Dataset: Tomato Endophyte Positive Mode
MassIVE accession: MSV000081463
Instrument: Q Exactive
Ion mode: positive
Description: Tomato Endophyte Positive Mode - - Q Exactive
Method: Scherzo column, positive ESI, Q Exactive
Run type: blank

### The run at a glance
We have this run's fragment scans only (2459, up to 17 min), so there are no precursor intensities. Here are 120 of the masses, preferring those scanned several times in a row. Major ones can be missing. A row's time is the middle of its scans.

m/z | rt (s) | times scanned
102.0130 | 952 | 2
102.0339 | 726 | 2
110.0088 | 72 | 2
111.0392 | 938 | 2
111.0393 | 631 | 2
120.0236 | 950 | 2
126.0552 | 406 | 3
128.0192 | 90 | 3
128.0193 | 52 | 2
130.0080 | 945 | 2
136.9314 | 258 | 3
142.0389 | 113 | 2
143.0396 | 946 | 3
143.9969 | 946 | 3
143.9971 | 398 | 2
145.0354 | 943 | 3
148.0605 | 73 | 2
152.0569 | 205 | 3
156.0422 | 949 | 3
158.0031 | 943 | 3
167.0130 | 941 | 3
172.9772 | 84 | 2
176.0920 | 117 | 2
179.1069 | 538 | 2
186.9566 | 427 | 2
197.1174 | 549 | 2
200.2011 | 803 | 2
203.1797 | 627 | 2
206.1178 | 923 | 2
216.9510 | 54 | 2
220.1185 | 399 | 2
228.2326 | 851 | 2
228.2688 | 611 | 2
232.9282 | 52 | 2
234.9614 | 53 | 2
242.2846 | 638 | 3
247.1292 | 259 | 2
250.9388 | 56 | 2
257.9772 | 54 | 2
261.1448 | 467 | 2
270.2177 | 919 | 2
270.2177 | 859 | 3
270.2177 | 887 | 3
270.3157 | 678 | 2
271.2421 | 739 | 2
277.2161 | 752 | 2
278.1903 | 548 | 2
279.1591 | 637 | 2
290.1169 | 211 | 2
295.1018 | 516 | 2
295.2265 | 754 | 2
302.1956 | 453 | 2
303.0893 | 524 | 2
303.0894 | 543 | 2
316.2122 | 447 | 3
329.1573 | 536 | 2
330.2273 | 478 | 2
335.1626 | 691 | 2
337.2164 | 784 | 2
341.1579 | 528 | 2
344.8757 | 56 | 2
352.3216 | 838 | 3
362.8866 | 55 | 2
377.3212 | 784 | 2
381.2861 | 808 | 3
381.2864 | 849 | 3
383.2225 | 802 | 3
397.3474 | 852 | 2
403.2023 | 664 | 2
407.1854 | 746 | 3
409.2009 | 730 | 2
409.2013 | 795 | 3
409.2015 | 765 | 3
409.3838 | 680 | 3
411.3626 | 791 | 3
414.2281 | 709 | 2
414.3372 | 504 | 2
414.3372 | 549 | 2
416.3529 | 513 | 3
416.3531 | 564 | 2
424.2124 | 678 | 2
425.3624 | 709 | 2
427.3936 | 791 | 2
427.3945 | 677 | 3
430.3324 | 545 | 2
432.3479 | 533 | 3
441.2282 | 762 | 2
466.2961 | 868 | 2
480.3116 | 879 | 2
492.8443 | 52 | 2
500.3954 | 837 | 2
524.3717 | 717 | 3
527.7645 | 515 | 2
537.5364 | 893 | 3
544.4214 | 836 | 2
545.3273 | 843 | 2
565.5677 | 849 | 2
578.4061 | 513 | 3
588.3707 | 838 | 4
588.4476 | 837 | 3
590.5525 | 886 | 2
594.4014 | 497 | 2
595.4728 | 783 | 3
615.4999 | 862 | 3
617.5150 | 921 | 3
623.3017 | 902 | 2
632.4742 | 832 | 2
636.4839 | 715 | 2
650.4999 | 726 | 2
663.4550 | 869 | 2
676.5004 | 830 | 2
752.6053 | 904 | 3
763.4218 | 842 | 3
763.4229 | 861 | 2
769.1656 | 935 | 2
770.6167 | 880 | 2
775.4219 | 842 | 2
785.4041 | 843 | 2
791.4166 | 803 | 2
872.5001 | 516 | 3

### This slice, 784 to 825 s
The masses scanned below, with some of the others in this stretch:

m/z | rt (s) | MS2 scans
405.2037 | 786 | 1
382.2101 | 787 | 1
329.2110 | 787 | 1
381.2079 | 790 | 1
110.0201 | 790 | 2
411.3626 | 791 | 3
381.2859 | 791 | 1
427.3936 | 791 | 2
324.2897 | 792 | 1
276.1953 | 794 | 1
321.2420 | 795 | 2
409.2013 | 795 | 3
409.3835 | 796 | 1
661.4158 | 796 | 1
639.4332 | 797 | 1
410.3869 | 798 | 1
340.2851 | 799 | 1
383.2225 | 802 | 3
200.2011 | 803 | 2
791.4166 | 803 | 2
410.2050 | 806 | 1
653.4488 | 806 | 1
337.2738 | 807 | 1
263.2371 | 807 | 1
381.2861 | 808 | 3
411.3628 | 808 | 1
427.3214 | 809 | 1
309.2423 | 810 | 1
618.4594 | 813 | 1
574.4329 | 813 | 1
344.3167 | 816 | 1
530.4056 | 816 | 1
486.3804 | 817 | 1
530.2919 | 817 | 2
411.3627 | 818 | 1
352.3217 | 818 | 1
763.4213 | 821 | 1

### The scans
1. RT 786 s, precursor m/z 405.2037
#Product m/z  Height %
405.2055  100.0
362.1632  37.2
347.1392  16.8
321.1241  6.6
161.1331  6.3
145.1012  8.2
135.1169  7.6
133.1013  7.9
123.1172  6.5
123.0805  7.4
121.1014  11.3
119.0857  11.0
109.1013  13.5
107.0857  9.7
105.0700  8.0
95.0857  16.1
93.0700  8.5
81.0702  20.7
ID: The ion is C24H30NaO4+. This ion alone may not settle the call. Confidence 0.92.
Fragment ions: 81.0702 C6H9+; 93.0700 C7H9+; 95.0857 C7H11+; 105.0700 C8H9+; 107.0857 C8H11+; 109.1013 C8H13+; 119.0857 C9H11+; 121.1014 C9H13+; 123.0805 C8H11O+; 123.1172 C9H15+; 133.1013 C10H13+; 135.1169 C10H15+; 145.1012 C11H13+; 161.1331 C12H17+; 405.2055 C24H30NaO4+ (precursor)

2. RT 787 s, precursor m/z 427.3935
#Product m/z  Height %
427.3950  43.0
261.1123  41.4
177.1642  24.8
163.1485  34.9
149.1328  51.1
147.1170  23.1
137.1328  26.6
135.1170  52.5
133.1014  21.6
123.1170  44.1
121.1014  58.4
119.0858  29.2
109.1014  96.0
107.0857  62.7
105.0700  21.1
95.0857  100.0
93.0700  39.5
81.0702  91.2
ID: Likely formula C30H50O ([M+H]+, ion C30H51O+). Confidence 0.92. Likely class: Prenol lipids.
Candidates for C30H50O [M+H]+, with the chance of each: Friedelin, CC1C(=O)CCC2C1(C)CCC1C2(C)CCC2(C)C3CC(C)(C)CCC3(C)CCC12C, p=0.33; Germanicol, CC1(C)C=C2C3CCC4C5(C)CCC(O)C(C)(C)C5CCC4(C)C3(C)CCC2(C)CC1, p=0.08; CC1C(=O)CCC2C1(C)CCC1(C)C3(C)CCC4(C)CCC(C)(C)CC4C3CCC21C, p=0.05; CC1CC(C)(C)CC2C1CCC1(C)C3CCC4(C)C(C)C(=O)CCC4C3(C)CCC21C, p=0.03; none of these, p=0.51
Fragment ions: 81.0702 C6H9+; 93.0700 C7H9+; 95.0857 C7H11+; 105.0700 C8H9+; 107.0857 C8H11+; 109.1014 C8H13+; 119.0858 C9H11+; 121.1014 C9H13+; 123.1170 C9H15+; 133.1014 C10H13+; 135.1170 C10H15+; 137.1328 C10H17+; 147.1170 C11H15+; 149.1328 C11H17+; 163.1485 C12H19+; 177.1642 C13H21+; 427.3950 C30H51O+ (precursor)

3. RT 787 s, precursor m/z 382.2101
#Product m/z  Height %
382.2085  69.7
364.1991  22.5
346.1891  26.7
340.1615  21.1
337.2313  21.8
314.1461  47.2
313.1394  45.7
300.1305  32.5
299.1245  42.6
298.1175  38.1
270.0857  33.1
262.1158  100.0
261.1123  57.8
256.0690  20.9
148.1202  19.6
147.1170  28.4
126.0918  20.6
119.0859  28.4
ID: Losses from the precursor: H2O to 364.1991, 2 H2O to 346.1891. By mass alone: 147.1170 C11H15+, 126.0918 C7H12NO+, 119.0859 C9H11+.

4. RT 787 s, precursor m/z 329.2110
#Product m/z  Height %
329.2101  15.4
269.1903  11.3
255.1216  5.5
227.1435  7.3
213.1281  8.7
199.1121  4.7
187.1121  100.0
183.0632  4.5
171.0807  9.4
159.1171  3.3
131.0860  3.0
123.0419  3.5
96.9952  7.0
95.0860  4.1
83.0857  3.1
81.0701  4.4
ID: Likely formula C21H28O3 ([M+H]+, ion C21H29O3+). Confidence 0.93. Likely class: Prenol lipids.
Candidates for C21H28O3 [M+H]+, with the chance of each: methyl 7-oxodehydroabietate, COC(=O)C1(C)CCCC2(C)c3ccc(C(C)C)cc3C(=O)CC12, p=0.36; COC(=O)C1(C)CCCC2(C)c3cc(O)c(C(C)C)cc3C=CC12, p=0.06; C=C(C)c1cc(O)cc2c1CCC1C(C)(C(=O)OC)CCCC21C, p=0.05; none of these, p=0.53
Fragment ions: 81.0701 C6H9+; 95.0860 C7H11+; 171.0807 C12H11O+; 187.1121 C13H15O+; 199.1121 C14H15O+; 213.1281 C15H17O+; 227.1435 C16H19O+; 269.1903 C19H25O+ (loss of C2H4O2); 329.2101 C21H29O3+ (precursor)

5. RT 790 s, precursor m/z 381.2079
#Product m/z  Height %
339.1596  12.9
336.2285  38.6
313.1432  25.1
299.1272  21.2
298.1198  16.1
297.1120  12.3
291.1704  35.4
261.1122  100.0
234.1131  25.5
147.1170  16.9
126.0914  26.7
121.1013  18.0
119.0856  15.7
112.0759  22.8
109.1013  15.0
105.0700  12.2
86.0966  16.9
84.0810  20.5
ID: By mass alone: 147.1170 C11H15+, 126.0914 C7H12NO+, 121.1013 C9H13+, 119.0856 C9H11+, 112.0759 C6H10NO+, 109.1013 C8H13+, 105.0700 C8H9+, 86.0966 C5H12N+, 84.0810 C5H10N+. Possible markers: 86.0966 (leucine or isoleucine immonium), 84.0810 (lysine or pipecolate immonium).

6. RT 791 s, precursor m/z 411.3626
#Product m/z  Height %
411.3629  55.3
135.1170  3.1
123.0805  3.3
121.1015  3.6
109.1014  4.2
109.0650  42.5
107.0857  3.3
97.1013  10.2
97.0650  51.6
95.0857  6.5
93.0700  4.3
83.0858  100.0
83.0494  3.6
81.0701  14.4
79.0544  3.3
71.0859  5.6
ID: [M+H]+ of C29H46O; best candidate, uncertain: Stigmasta-4,22-dien-3-one, CCC(C=CC(C)C1CCC2C3CCC4=CC(=O)CCC4(C)C3CCC12C)C(C)C. Confidence 0.55.
Candidates for C29H46O [M+H]+, with the chance of each: Stigmasta-4,22-dien-3-one, CCC(C=CC(C)C1CCC2C3CCC4=CC(=O)CCC4(C)C3CCC12C)C(C)C, p=0.55; none of these, p=0.45
Fragment ions: 71.0859 C5H11+; 81.0701 C6H9+; 83.0858 C6H11+; 93.0700 C7H9+; 95.0857 C7H11+; 97.0650 C6H9O+; 97.1013 C7H13+; 109.0650 C7H9O+; 109.1014 C8H13+; 411.3629 C29H47O+ (precursor)

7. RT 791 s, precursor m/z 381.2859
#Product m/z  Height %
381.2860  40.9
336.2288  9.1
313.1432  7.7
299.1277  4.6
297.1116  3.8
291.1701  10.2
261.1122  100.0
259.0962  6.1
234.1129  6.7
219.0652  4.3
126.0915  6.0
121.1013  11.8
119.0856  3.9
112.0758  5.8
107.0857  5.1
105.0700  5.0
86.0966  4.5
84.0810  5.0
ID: By mass alone: 126.0915 C7H12NO+, 121.1013 C9H13+, 112.0758 C6H10NO+, 107.0857 C8H11+, 105.0700 C8H9+, 84.0810 C5H10N+.

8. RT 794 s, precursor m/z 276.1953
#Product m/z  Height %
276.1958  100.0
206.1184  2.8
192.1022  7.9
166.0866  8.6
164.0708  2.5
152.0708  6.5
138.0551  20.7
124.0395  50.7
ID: Likely formula C17H25NO2 ([M+H]+, ion C17H26NO2+). Confidence 0.91.
Candidates for C17H25NO2 [M+H]+, with the chance of each: CCC1Oc2cc[nH]c(=O)c2C2C(C)CC(C)CC12C, p=0.20; CC1CC(C)C2c3c(ccn(O)c3=O)CC(C)C2(C)C1, p=0.09; none of these, p=0.71
Fragment ions: 124.0395 C6H6NO2+; 138.0551 C7H8NO2+; 152.0708 C8H10NO2+; 164.0708 C9H10NO2+; 166.0866 C9H12NO2+; 192.1022 C11H14NO2+ (loss of C6H12); 206.1184 C12H16NO2+ (loss of C5H10); 276.1958 C17H26NO2+ (precursor)

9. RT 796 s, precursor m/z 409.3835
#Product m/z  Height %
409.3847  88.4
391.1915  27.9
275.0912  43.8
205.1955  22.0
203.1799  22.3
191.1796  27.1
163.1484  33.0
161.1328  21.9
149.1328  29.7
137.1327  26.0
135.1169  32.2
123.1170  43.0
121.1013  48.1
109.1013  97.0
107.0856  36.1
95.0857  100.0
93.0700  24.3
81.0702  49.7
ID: Elutes with scan 2, and the two masses fit one molecule, C30H50O, as [M+H]+ there and [M+H-H2O]+ here. So this ion is probably C30H49+.
Fragment ions: 81.0702 C6H9+; 93.0700 C7H9+; 95.0857 C7H11+; 107.0856 C8H11+; 109.1013 C8H13+; 121.1013 C9H13+; 123.1170 C9H15+; 135.1169 C10H15+; 137.1327 C10H17+; 149.1328 C11H17+; 161.1328 C12H17+; 163.1484 C12H19+; 191.1796 C14H23+; 203.1799 C15H23+; 205.1955 C15H25+; 409.3847 C30H49+ (precursor)

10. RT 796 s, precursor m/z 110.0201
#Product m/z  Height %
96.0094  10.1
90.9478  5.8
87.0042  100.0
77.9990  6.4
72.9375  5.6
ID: Reads as inorganic or metal-containing ion. Confidence 0.92.

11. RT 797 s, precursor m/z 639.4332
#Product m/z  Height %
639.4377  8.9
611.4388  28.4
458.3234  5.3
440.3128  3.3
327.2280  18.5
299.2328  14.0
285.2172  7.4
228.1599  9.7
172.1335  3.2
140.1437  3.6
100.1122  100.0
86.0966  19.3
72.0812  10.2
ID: Likely formula C33H58N4O8 ([M+H]+, ion C33H59N4O8+). Confidence 1.00.
Fragment ions: 72.0812 C4H10N+; 86.0966 C5H12N+; 100.1122 C6H14N+; 228.1599 C12H22NO3+; 285.2172 C15H29N2O3+; 299.2328 C16H31N2O3+; 327.2280 C17H31N2O4+; 458.3234 C23H44N3O6+; 611.4388 C32H59N4O7+ (loss of CO); 639.4377 C33H59N4O8+ (precursor)

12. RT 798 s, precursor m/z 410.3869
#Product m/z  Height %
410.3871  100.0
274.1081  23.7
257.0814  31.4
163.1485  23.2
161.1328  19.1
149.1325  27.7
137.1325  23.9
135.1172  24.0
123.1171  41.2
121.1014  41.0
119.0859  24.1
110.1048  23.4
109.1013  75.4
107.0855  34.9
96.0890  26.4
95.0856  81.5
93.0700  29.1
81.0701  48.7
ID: Likely formula C30H50O ([M+H-H2O]+, ion C30H49+). What was isolated is the M+1 isotope of that ion. Confidence 0.76.

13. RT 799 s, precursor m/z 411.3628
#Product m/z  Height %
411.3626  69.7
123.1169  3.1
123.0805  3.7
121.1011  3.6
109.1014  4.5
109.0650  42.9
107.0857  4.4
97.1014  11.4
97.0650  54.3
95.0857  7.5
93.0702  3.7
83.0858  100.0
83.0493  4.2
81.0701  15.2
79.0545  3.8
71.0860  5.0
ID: [M+H]+ of C29H46O; best candidate, uncertain: Stigmasta-4,22-dien-3-one, CCC(C=CC(C)C1CCC2C3CCC4=CC(=O)CCC4(C)C3CCC12C)C(C)C. Confidence 0.55. Likely class: Steroids and steroid derivatives.
Candidates for C29H46O [M+H]+, with the chance of each: Stigmasta-4,22-dien-3-one, CCC(C=CC(C)C1CCC2C3CCC4=CC(=O)CCC4(C)C3CCC12C)C(C)C, p=0.55; none of these, p=0.45
Fragment ions: 71.0860 C5H11+; 81.0701 C6H9+; 83.0493 C5H7O+; 83.0858 C6H11+; 95.0857 C7H11+; 97.0650 C6H9O+; 97.1014 C7H13+; 107.0857 C8H11+; 109.0650 C7H9O+; 109.1014 C8H13+; 411.3626 C29H47O+ (precursor)

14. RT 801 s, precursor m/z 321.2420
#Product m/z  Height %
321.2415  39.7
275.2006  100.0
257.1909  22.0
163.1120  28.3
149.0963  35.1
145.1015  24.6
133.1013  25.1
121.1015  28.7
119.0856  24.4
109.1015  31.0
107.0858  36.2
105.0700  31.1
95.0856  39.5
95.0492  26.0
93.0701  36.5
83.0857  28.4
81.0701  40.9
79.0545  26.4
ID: A weak lead: FA 18:4;O ethyl ester, C20H32O3, [M+H]+. Confidence 0.69.
Fragment ions: 79.0545 C6H7+; 81.0701 C6H9+; 83.0857 C6H11+; 93.0701 C7H9+; 95.0492 C6H7O+; 95.0856 C7H11+; 105.0700 C8H9+; 107.0858 C8H11+; 109.1015 C8H13+; 119.0856 C9H11+; 121.1015 C9H13+; 133.1013 C10H13+; 145.1015 C11H13+; 149.0963 C10H13O+; 163.1120 C11H15O+; 257.1909 C18H25O+; 275.2006 C18H27O2+ (loss of C2H6O); 321.2415 C20H33O3+ (precursor)

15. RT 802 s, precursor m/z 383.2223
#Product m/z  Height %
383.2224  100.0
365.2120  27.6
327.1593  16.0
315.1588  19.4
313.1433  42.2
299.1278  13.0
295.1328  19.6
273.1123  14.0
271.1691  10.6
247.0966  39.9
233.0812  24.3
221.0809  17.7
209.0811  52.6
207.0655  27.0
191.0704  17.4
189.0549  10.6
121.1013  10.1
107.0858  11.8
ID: Level 4: C24H31O4+.
Fragment ions: 107.0858 C8H11+; 121.1013 C9H13+; 189.0549 C11H9O3+; 191.0704 C11H11O3+; 207.0655 C11H11O4+; 209.0811 C11H13O4+; 221.0809 C12H13O4+; 233.0812 C13H13O4+; 247.0966 C14H15O4+; 271.1691 C18H23O2+; 273.1123 C16H17O4+; 295.1328 C19H19O3+ (loss of C5H12O); 299.1278 C18H19O4+ (loss of C6H12); 313.1433 C19H21O4+ (loss of C5H10); 315.1588 C19H23O4+ (loss of C5H8); 327.1593 C20H23O4+ (loss of C4H8); 365.2120 C24H29O3+ (loss of H2O); 383.2224 C24H31O4+ (precursor)

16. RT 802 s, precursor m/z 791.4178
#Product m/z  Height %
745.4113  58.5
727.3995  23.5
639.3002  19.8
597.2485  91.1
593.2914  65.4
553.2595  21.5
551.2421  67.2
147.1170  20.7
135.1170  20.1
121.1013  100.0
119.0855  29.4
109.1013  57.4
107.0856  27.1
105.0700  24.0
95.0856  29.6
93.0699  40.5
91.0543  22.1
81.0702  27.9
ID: Losses from the precursor: CH2O2 to 745.4113. By mass alone: 147.1170 C11H15+, 135.1170 C10H15+, 121.1013 C9H13+, 119.0855 C9H11+, 109.1013 C8H13+, 107.0856 C8H11+, 105.0700 C8H9+, 95.0856 C7H11+, 93.0699 C7H9+, 91.0543 C7H7+, 81.0702 C6H9+. Possible markers: 91.0543 (benzyl or tropylium).

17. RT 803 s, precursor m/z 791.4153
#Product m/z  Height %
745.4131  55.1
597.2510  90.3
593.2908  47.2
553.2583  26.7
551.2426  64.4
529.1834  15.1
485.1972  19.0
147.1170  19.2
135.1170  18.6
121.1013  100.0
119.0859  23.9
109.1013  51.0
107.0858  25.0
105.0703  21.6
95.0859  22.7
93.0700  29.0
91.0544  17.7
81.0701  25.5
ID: Losses from the precursor: CH2O2 to 745.4131. By mass alone: 147.1170 C11H15+, 135.1170 C10H15+, 121.1013 C9H13+, 119.0859 C9H11+, 109.1013 C8H13+, 107.0858 C8H11+, 105.0703 C8H9+, 95.0859 C7H11+, 93.0700 C7H9+, 91.0544 C7H7+, 81.0701 C6H9+. Possible markers: 91.0544 (benzyl or tropylium).

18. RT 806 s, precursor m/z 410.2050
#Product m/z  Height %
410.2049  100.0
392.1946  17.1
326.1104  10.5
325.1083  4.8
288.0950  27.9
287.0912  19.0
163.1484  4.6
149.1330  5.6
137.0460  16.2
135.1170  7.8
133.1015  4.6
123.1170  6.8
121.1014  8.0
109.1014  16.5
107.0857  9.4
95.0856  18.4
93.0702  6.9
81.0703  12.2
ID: The ion is C25H29O5+. What was isolated is the M+1 isotope of that ion. Confidence 0.92.

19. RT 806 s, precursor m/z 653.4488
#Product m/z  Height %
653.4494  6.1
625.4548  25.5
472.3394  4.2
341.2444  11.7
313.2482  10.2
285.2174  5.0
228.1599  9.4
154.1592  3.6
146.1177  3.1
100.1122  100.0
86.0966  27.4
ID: Tentatively Sporidesmolide II, CCC(C)C1N=C(O)C(C(C)C)OC(=O)C(CC(C)C)N(C)C(=O)C(C(C)C)N=C(O)C(C(C)C)OC(=O)C(CC(C)C)N=C1O or a related isomer (C34H60N4O8, [M+H]+). Confidence 0.62. Likely class: Peptidomimetics.
Fragment ions: 86.0966 C5H12N+; 100.1122 C6H14N+; 228.1599 C12H22NO3+; 285.2174 C15H29N2O3+; 313.2482 C17H33N2O3+; 341.2444 C18H33N2O4+; 472.3394 C24H46N3O6+; 625.4548 C33H61N4O7+ (loss of CO); 653.4494 C34H61N4O8+ (precursor)

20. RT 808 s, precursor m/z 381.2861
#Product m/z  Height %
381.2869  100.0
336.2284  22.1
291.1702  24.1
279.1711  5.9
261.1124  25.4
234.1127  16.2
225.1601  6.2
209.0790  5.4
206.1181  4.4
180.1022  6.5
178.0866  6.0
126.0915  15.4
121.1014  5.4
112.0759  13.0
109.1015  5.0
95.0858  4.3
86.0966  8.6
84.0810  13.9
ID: Losses from the precursor: C2H7N to 336.2284. By mass alone: 126.0915 C7H12NO+, 121.1014 C9H13+, 112.0759 C6H10NO+, 109.1015 C8H13+, 95.0858 C7H11+, 86.0966 C5H12N+, 84.0810 C5H10N+. Possible markers: 86.0966 (leucine or isoleucine immonium), 84.0810 (lysine or pipecolate immonium).

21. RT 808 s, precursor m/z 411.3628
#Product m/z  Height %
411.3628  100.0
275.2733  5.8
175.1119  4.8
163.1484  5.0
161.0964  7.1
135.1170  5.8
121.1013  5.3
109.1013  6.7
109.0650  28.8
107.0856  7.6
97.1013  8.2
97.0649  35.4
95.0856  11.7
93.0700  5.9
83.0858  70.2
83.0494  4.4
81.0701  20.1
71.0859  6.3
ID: Likely formula C29H46O ([M+H]+, ion C29H47O+). This scan alone may not settle the call. Confidence 0.75.
Fragment ions: 71.0859 C5H11+; 81.0701 C6H9+; 83.0494 C5H7O+; 83.0858 C6H11+; 93.0700 C7H9+; 95.0856 C7H11+; 97.0649 C6H9O+; 97.1013 C7H13+; 107.0856 C8H11+; 109.0650 C7H9O+; 109.1013 C8H13+; 121.1013 C9H13+; 135.1170 C10H15+; 161.0964 C11H13O+; 163.1484 C12H19+; 175.1119 C12H15O+; 275.2733 C20H35+; 411.3628 C29H47O+ (precursor)

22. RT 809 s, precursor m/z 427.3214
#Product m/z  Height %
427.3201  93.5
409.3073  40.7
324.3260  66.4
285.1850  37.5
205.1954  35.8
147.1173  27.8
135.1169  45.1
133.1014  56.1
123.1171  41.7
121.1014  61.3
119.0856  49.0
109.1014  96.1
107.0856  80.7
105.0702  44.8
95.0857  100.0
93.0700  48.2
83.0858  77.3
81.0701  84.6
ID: The ion is C28H43O3+. Confidence 0.98.
Fragment ions: 81.0701 C6H9+; 83.0858 C6H11+; 93.0700 C7H9+; 95.0857 C7H11+; 105.0702 C8H9+; 107.0856 C8H11+; 109.1014 C8H13+; 119.0856 C9H11+; 121.1014 C9H13+; 123.1171 C9H15+; 133.1014 C10H13+; 135.1169 C10H15+; 147.1173 C11H15+; 205.1954 C15H25+; 285.1850 C19H25O2+; 427.3201 C28H43O3+ (precursor)

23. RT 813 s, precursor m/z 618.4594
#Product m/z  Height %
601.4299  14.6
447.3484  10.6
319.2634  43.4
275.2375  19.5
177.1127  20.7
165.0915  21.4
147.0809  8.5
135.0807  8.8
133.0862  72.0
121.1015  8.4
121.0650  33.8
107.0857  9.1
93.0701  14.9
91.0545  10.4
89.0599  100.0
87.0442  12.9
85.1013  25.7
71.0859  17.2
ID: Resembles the [M+NH4]+ spectrum of Nonoxynol-9 (CCCCCCCCCc1ccc(OCCOCCOCCOCCOCCOCCOCCOCCOCCO)cc1, m/z 634.4525); the precursor differs by -O. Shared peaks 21, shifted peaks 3. That gives C33H60O9 ([M+NH4]+). Suggests one oxygen fewer (a deoxy form). Treat the relationship as a lead only.
Fragment ions: 71.0859 C5H11+; 85.1013 C6H13+; 87.0442 C4H7O2+; 91.0545 C7H7+; 93.0701 C7H9+; 121.0650 C8H9O+; 135.0807 C9H11O+; 147.0809 C10H11O+; 165.0915 C10H13O2+; 275.2375 C19H31O+; 319.2634 C21H35O2+; 601.4299 C33H61O9+ (loss of NH3)

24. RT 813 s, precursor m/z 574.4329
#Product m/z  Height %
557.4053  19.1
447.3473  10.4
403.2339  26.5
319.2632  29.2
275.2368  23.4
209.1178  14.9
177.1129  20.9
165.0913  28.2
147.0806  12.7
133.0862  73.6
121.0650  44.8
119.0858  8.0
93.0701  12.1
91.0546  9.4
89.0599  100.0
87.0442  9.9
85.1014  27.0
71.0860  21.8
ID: Likely formula C31H56O8 ([M+NH4]+, ion C31H60NO8+). Confidence 0.96.
Candidates for C31H56O8 [M+NH4]+, with the chance of each: CCCCCCCCCCCc1ccc(OCCOCCOCCOCCOCCOCCOCCO)cc1 (in silico), p=0.15; none of these, p=0.85
Fragment ions: 71.0860 C5H11+; 85.1014 C6H13+; 87.0442 C4H7O2+; 91.0546 C7H7+; 93.0701 C7H9+; 119.0858 C9H11+; 121.0650 C8H9O+; 147.0806 C10H11O+; 165.0913 C10H13O2+; 209.1178 C12H17O3+; 275.2368 C19H31O+; 403.2339 C20H35O8+; 447.3473 C28H47O4+; 557.4053 C31H57O8+ (loss of NH3)

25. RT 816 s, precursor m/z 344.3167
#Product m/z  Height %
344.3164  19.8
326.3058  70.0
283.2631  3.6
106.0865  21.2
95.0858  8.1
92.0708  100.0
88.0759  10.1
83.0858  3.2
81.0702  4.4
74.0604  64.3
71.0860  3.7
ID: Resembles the [M+H]+ spectrum of Thr-C17:0 (CCCCCCCCCCCCCCCCC(=O)NC(C(=O)O)C(C)O, m/z 372.3108); the precursor differs by -CO. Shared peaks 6, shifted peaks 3. Likely C20H41NO3, observed as [M+H]+. Treat the relationship as a lead only.
Fragment ions: 74.0604 C3H8NO+; 81.0702 C6H9+; 83.0858 C6H11+; 92.0708 C3H10NO2+; 95.0858 C7H11+; 326.3058 C20H40NO2+ (loss of H2O); 344.3164 C20H42NO3+ (precursor)

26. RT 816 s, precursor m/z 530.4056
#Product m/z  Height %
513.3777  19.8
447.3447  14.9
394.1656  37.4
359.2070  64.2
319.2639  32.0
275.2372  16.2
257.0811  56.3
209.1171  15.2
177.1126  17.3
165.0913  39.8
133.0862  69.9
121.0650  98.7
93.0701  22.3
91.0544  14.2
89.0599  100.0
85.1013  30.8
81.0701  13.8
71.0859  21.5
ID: Likely formula C29H52O7 ([M+NH4]+, ion C29H56NO7+). Confidence 0.98.
Fragment ions: 71.0859 C5H11+; 81.0701 C6H9+; 85.1013 C6H13+; 91.0544 C7H7+; 93.0701 C7H9+; 121.0650 C8H9O+; 165.0913 C10H13O2+; 209.1171 C12H17O3+; 275.2372 C19H31O+; 359.2070 C18H31O7+; 513.3777 C29H53O7+ (loss of NH3)

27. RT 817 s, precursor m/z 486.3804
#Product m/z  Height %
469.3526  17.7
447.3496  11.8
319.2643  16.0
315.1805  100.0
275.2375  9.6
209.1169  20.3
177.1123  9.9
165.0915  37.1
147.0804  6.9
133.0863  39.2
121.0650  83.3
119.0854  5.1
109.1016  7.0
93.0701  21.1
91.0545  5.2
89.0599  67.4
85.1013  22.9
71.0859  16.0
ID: Likely formula C27H48O6 ([M+NH4]+, ion C27H52NO6+). Confidence 0.93.
Fragment ions: 71.0859 C5H11+; 85.1013 C6H13+; 91.0545 C7H7+; 93.0701 C7H9+; 109.1016 C8H13+; 119.0854 C9H11+; 121.0650 C8H9O+; 147.0804 C10H11O+; 165.0915 C10H13O2+; 209.1169 C12H17O3+; 315.1805 C16H27O6+; 469.3526 C27H49O6+ (loss of NH3)

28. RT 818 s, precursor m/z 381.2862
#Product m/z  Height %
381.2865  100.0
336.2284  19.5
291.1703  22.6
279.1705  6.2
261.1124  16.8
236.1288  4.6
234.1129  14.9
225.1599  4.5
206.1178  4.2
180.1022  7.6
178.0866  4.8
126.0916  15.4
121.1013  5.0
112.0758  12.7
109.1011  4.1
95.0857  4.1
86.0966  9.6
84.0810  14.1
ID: Tentative composition C20H37N4O3+. This scan alone may not settle the call. Confidence 0.70.
Candidates for C20H36N4O3 [M+H]+, with the chance of each: CCCCN1C(=O)C(CC(=O)NCCCN(C)C)CC(C(=O)N(C)C)=C1C, p=0.25; none of these, p=0.75
Fragment ions: 84.0810 C5H10N+; 86.0966 C5H12N+; 95.0857 C7H11+; 109.1011 C8H13+; 112.0758 C6H10NO+; 121.1013 C9H13+; 126.0916 C7H12NO+; 178.0866 C10H12NO2+; 180.1022 C10H14NO2+; 206.1178 C12H16NO2+; 225.1599 C12H21N2O2+; 236.1288 C13H18NO3+; 279.1705 C15H23N2O3+; 336.2284 C18H30N3O3+ (loss of C2H7N); 381.2865 C20H37N4O3+ (precursor)

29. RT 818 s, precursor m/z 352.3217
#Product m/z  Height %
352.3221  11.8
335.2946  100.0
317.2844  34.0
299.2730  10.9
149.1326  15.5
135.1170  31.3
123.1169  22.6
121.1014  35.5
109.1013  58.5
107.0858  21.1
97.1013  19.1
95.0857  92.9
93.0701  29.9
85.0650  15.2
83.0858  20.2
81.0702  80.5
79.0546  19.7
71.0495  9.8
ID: A weak lead: FA 22:3, C22H38O2, [M+NH4]+. Confidence 0.54.
Fragment ions: 71.0495 C4H7O+; 79.0546 C6H7+; 81.0702 C6H9+; 83.0858 C6H11+; 85.0650 C5H9O+; 93.0701 C7H9+; 95.0857 C7H11+; 97.1013 C7H13+; 107.0858 C8H11+; 109.1013 C8H13+; 121.1014 C9H13+; 123.1169 C9H15+; 135.1170 C10H15+; 149.1326 C11H17+; 299.2730 C22H35+ (loss of 2 H2O + NH3); 317.2844 C22H37O+ (loss of H2O + NH3); 335.2946 C22H39O2+ (loss of NH3); 352.3221 C22H42NO2+ (precursor)

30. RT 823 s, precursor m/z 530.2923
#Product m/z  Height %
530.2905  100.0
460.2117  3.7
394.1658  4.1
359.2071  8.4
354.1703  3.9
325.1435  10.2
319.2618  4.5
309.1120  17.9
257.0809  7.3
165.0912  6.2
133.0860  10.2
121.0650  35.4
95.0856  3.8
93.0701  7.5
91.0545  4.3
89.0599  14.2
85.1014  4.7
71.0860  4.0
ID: By mass alone: 133.0860 C6H13O3+, 121.0650 C8H9O+, 95.0856 C7H11+, 93.0701 C7H9+, 91.0545 C7H7+, 89.0599 C4H9O2+, 85.1014 C6H13+, 71.0860 C5H11+. Possible markers: 133.0860 (polyethylene glycol unit), 89.0599 (polyethylene glycol unit).

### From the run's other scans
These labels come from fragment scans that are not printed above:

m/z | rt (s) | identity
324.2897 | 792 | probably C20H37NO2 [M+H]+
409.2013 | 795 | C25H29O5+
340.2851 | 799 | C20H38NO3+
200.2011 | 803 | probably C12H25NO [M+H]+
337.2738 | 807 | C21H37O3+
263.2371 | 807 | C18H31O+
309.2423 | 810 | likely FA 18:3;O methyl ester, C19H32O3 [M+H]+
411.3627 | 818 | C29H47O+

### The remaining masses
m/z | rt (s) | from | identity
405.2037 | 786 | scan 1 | probably C24H30NaO4+
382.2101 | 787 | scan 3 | unknown
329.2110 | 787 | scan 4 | probably C21H28O3 [M+H]+
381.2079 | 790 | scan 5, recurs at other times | unknown (perhaps background, or a peak's tail)
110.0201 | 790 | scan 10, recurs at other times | probably an inorganic or metal-containing ion (perhaps background, or a peak's tail)
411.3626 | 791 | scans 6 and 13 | tentatively Stigmasta-4,22-dien-3-one, C29H46O [M+H]+
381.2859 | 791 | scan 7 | unknown
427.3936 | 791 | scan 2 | probably C30H50O [M+H]+
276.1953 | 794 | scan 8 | probably C17H25NO2 [M+H]+
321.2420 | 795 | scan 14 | tentatively FA 18:4;O ethyl ester, C20H32O3 [M+H]+
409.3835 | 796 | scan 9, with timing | probably [M+H-H2O]+ of the molecule that gives 427.3936 (C30H50O)
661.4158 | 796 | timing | probably [M+Na]+ of the molecule that gives 639.4332 (C33H58N4O8)
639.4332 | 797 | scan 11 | probably C33H58N4O8 [M+H]+
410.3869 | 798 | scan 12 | perhaps an isotope peak of C30H49+
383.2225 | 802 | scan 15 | C24H31O4+
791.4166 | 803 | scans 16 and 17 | unknown
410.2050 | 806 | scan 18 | perhaps an isotope peak of C25H29O5+
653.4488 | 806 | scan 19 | tentatively Sporidesmolide II or an isomer, C34H60N4O8 [M+H]+
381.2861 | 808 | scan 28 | tentatively C20H37N4O3+
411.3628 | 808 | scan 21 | probably C29H46O [M+H]+
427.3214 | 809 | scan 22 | C28H43O3+
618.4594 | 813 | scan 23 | probably C33H60O9 [M+NH4]+
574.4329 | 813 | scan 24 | probably C31H56O8 [M+NH4]+
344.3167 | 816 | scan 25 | probably C20H41NO3 [M+H]+
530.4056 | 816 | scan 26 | probably C29H52O7 [M+NH4]+
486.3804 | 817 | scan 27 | probably C27H48O6 [M+NH4]+
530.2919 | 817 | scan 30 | unknown
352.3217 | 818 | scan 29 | tentatively FA 22:3, C22H38O2 [M+NH4]+
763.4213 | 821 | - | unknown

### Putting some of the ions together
- At 791 s, 2 masses probably come from one molecule, C30H50O: 427.3936 [M+H]+ and 409.3835 [M+H-H2O]+.
- At 797 s, 2 masses probably come from one molecule, C33H58N4O8: 639.4332 [M+H]+ and 661.4158 [M+Na]+.